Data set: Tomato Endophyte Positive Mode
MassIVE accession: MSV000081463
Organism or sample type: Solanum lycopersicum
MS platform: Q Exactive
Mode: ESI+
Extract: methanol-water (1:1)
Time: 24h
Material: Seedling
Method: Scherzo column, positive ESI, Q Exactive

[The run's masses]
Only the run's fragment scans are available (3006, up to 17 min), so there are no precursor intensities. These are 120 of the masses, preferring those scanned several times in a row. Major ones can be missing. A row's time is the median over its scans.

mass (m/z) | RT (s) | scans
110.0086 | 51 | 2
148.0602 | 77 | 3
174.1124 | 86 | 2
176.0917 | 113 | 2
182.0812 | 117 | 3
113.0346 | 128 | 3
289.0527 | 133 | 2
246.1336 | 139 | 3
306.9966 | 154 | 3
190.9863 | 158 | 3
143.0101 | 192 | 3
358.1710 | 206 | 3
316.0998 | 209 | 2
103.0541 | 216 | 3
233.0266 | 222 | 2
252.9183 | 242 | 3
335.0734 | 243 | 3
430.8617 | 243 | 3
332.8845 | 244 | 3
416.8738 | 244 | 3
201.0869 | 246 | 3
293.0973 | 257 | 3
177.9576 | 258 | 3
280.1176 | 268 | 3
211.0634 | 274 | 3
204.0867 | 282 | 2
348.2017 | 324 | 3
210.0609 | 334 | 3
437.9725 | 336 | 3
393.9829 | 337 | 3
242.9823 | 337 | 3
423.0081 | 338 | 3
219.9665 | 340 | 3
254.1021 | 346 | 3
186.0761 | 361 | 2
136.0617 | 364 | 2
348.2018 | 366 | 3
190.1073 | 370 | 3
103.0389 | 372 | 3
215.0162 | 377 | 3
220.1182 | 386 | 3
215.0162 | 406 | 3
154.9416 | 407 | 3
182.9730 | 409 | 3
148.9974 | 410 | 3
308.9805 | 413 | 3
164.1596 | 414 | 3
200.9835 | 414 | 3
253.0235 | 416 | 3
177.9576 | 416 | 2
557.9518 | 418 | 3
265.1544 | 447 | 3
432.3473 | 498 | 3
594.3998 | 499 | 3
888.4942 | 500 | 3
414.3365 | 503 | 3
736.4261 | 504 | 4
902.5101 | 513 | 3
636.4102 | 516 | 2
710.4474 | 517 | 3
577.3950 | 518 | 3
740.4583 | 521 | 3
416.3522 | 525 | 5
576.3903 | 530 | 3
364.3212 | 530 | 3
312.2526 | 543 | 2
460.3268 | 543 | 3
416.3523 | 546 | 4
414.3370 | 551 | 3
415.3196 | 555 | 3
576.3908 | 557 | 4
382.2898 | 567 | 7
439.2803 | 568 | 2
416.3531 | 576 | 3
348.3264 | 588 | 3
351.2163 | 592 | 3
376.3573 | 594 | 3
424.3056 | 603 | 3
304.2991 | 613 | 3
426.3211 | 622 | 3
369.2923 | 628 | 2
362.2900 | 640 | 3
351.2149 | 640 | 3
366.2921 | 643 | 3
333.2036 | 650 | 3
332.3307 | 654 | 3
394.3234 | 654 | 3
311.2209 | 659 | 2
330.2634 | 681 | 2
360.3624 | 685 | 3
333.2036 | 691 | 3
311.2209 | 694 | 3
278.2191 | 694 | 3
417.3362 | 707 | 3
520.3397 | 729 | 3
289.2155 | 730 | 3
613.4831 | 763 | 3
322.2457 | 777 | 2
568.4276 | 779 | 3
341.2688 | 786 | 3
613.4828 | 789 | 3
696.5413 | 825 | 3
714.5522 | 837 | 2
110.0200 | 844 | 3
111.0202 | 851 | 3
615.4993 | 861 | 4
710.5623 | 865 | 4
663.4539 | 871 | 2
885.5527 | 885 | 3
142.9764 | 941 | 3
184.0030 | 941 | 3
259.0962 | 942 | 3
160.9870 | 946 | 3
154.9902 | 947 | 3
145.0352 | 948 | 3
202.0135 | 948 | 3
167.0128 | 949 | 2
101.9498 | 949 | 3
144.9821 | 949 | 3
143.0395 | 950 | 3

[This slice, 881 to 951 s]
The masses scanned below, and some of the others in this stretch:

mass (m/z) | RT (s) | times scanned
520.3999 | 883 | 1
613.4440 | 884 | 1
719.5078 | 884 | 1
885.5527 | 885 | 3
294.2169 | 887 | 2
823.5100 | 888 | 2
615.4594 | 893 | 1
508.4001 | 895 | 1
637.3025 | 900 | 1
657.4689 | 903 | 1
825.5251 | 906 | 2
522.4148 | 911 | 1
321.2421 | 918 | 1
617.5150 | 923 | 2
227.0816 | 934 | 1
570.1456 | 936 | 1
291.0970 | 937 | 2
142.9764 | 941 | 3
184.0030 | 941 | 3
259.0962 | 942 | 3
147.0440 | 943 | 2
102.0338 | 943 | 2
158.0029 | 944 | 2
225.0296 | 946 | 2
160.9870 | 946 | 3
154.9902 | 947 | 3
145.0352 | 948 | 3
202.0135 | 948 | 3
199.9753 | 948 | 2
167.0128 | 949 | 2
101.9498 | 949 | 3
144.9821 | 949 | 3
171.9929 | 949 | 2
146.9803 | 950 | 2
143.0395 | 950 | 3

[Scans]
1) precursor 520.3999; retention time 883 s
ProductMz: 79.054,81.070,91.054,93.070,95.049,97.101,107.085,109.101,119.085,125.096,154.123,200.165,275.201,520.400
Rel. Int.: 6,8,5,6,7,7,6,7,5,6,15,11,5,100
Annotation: Formula only (level 4): ion C31H54NO5+; adduct uncertain.
Annotated peaks:
- 520.400: precursor
- 275.201: C18H27O2+
- 200.165: C11H22NO2+
- 154.123: C9H16NO+
- 125.096: C8H13O+
- 119.085: C9H11+
- 109.101: C8H13+
- 107.085: C8H11+
- 97.101: C7H13+
- 95.049: C6H7O+
- 93.070: C7H9+
- 91.054: C7H7+
- 81.070: C6H9+
- 79.054: C6H7+

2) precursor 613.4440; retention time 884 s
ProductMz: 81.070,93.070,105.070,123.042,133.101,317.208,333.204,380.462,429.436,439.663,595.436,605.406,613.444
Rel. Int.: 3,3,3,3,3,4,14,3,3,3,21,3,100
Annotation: Best ion formula, uncertain: C36H62NaO6+. Confidence 0.75.
Annotated peaks:
- 613.444: precursor
- 595.436: C36H60NaO5+ (loss of H2O)
- 333.204: C18H30NaO4+
- 317.208: C18H30NaO3+
- 133.101: C10H13+
- 123.042: C5H8NaO2+
- 105.070: C8H9+
- 93.070: C7H9+
- 81.070: C6H9+

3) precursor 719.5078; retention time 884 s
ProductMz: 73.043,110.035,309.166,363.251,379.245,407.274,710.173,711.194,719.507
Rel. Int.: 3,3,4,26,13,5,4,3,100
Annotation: Best ion formula, uncertain: C40H72NaO9+. This ion alone may not settle the call. Confidence 0.53.
Annotated peaks:
- 719.507: precursor
- 379.245: C20H36NaO5+
- 363.251: C20H36NaO4+
- 309.166: C15H26NaO5+

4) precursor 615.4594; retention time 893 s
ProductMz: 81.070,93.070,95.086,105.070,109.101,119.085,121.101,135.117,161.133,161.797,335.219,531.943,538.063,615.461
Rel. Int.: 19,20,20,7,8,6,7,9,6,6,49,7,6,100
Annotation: Best ion formula, uncertain: C36H64NaO6+. Confidence 0.74.
Annotated peaks:
- 615.461: precursor
- 335.219: C18H32NaO4+
- 161.133: C12H17+
- 135.117: C10H15+
- 121.101: C9H13+
- 119.085: C9H11+
- 109.101: C8H13+
- 105.070: C8H9+
- 95.086: C7H11+
- 93.070: C7H9+
- 81.070: C6H9+

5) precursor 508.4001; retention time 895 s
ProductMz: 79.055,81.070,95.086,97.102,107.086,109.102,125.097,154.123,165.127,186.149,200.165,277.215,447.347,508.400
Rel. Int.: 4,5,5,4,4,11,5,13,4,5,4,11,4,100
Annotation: Best ion formula, uncertain: C30H54NO5+. Confidence 0.81.
Annotated peaks:
- 508.400: precursor
- 447.347: C28H47O4+ (loss of C2H7NO)
- 277.215: C18H29O2+
- 200.165: C11H22NO2+
- 186.149: C10H20NO2+
- 165.127: C11H17O+
- 154.123: C9H16NO+
- 125.097: C8H13O+
- 109.102: C8H13+
- 107.086: C8H11+
- 97.102: C7H13+
- 95.086: C7H11+
- 81.070: C6H9+
- 79.055: C6H7+

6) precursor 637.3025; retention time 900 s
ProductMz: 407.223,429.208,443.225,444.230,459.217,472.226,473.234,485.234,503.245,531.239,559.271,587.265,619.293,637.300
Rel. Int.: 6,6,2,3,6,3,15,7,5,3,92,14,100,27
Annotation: Ion C37H41N4O6+, likely [M+H]+ of C37H40N4O6; structure open. Confidence 0.96.
Annotated peaks:
- 637.300: precursor
- 619.293: C37H39N4O5+ (loss of H2O)
- 587.265: C36H35N4O4+
- 559.271: C35H35N4O3+ (loss of C2H6O3)
- 503.245: C32H31N4O2+
- 429.208: C29H25N4+

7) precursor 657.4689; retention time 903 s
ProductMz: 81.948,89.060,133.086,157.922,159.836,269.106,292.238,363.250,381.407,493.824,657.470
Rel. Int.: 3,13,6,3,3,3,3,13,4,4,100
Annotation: Fragments with one fitting formula: 133.086 C6H13O3+, 89.060 C4H9O2+. Candidate ion formulas, none certain: C35H65N2O9+ 0.19. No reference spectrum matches.

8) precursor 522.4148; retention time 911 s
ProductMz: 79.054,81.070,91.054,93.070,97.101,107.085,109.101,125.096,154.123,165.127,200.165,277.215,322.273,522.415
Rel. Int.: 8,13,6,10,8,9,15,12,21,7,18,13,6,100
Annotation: Best ion formula, uncertain: C31H56NO5+. Confidence 0.73.
Annotated peaks:
- 522.415: precursor
- 322.273: C20H36NO2+
- 277.215: C18H29O2+
- 200.165: C11H22NO2+
- 165.127: C11H17O+
- 154.123: C9H16NO+
- 125.096: C8H13O+
- 109.101: C8H13+
- 107.085: C8H11+
- 97.101: C7H13+
- 93.070: C7H9+
- 91.054: C7H7+
- 81.070: C6H9+
- 79.054: C6H7+

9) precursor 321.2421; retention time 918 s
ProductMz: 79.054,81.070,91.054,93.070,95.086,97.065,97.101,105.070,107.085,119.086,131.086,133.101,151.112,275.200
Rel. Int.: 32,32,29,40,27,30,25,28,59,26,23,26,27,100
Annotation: A weak lead: FA 18:4;O ethyl ester, C20H32O3, [M+H]+. Confidence 0.69.
Annotated peaks:
- 275.200: C18H27O2+ (loss of C2H6O)
- 151.112: C10H15O+
- 133.101: C10H13+
- 131.086: C10H11+
- 119.086: C9H11+
- 107.085: C8H11+
- 105.070: C8H9+
- 97.101: C7H13+
- 97.065: C6H9O+
- 95.086: C7H11+
- 93.070: C7H9+
- 91.054: C7H7+
- 81.070: C6H9+
- 79.054: C6H7+

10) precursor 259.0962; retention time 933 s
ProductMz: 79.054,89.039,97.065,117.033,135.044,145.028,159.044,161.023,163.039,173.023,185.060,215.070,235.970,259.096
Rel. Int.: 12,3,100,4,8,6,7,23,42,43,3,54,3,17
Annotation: Ion formula C15H15O4+; adduct and structure open. Confidence 0.99.
Annotated peaks:
- 259.096: precursor
- 215.070: C13H11O3+ (loss of C2H4O)
- 163.039: C9H7O3+ (loss of C6H8O)
- 161.023: C9H5O3+ (loss of C6H10O)
- 159.044: C10H7O2+
- 145.028: C9H5O2+
- 135.044: C8H7O2+
- 97.065: C6H9O+
- 79.054: C6H7+

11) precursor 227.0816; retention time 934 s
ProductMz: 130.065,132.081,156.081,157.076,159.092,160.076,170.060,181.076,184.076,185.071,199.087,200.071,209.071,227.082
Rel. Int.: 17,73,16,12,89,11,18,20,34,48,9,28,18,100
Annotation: Level 4: C13H11N2O2+.
Annotated peaks:
- 227.082: precursor
- 209.071: C13H9N2O+ (loss of H2O)
- 200.071: C12H10NO2+ (loss of HCN)
- 199.087: C12H11N2O+ (loss of CO)
- 185.071: C11H9N2O+ (loss of C2H2O)
- 184.076: C12H10NO+ (loss of HNCO)
- 181.076: C12H9N2+ (loss of CH2O2)
- 170.060: C11H8NO+ (loss of C2H3NO)
- 160.076: C10H10NO+ (loss of C3HNO)
- 157.076: C10H9N2+ (loss of C3H2O2)
- 156.081: C11H10N+ (loss of C2HNO2)
- 130.065: C9H8N+ (loss of C4H3NO2)

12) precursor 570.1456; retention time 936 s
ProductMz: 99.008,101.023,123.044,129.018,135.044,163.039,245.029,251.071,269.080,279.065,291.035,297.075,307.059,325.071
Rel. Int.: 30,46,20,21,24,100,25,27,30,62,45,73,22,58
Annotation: Candidate ion formulas, none certain: C24H28NO15+ 0.89. If right, neutral C24H24O15, [M+NH4]+. If C24H28NO15+: assigned product ions: 325.071 C18H13O6+, 307.059 C18H11O5+, 297.075 C17H13O5+, 291.035 C10H11O10+, 279.065 C17H11O4+, 269.080 C16H13O4+, 251.071 C16H11O3+, 245.029 C9H9O8+, 163.039 C9H7O3+, 135.044 C8H7O2+, 129.018 C5H5O4+, 123.044 C7H7O2+, 101.023 C4H5O3+, 99.008 C4H3O3+. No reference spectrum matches.

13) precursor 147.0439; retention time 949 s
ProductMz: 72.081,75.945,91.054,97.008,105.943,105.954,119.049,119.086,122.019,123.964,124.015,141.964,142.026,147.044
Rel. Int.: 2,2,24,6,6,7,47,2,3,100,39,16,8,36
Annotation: Ion formula C9H7O2+; adduct and structure open. Much of the strong signal is not assigned to this ion.

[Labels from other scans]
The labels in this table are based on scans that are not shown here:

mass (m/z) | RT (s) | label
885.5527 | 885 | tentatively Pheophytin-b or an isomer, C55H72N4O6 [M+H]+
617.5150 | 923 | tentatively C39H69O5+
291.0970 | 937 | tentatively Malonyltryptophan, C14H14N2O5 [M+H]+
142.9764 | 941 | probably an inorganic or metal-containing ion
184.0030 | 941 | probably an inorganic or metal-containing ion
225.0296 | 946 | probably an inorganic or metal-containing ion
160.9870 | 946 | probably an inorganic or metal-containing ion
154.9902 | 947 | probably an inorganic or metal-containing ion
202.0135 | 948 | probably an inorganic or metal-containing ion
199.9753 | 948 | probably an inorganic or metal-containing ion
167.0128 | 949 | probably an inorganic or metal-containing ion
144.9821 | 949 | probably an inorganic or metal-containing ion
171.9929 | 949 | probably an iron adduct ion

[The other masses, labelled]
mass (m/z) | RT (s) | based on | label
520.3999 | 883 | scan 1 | C31H54NO5+
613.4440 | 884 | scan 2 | tentatively C36H62NaO6+
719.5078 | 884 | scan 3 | tentatively C40H72NaO9+
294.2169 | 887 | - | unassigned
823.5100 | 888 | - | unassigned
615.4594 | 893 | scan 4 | tentatively C36H64NaO6+
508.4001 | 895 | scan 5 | tentatively C30H54NO5+
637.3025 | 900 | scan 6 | probably C37H40N4O6 [M+H]+
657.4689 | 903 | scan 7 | unassigned
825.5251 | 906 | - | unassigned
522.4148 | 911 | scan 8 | tentatively C31H56NO5+
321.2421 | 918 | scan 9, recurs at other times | tentatively FA 18:4;O ethyl ester, C20H32O3 [M+H]+ (perhaps background, or a peak's tail)
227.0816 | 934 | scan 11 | C13H11N2O2+
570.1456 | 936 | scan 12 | unassigned
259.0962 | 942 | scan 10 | C15H15O4+
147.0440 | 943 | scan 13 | probably C9H7O2+ (the spectrum may be mixed)
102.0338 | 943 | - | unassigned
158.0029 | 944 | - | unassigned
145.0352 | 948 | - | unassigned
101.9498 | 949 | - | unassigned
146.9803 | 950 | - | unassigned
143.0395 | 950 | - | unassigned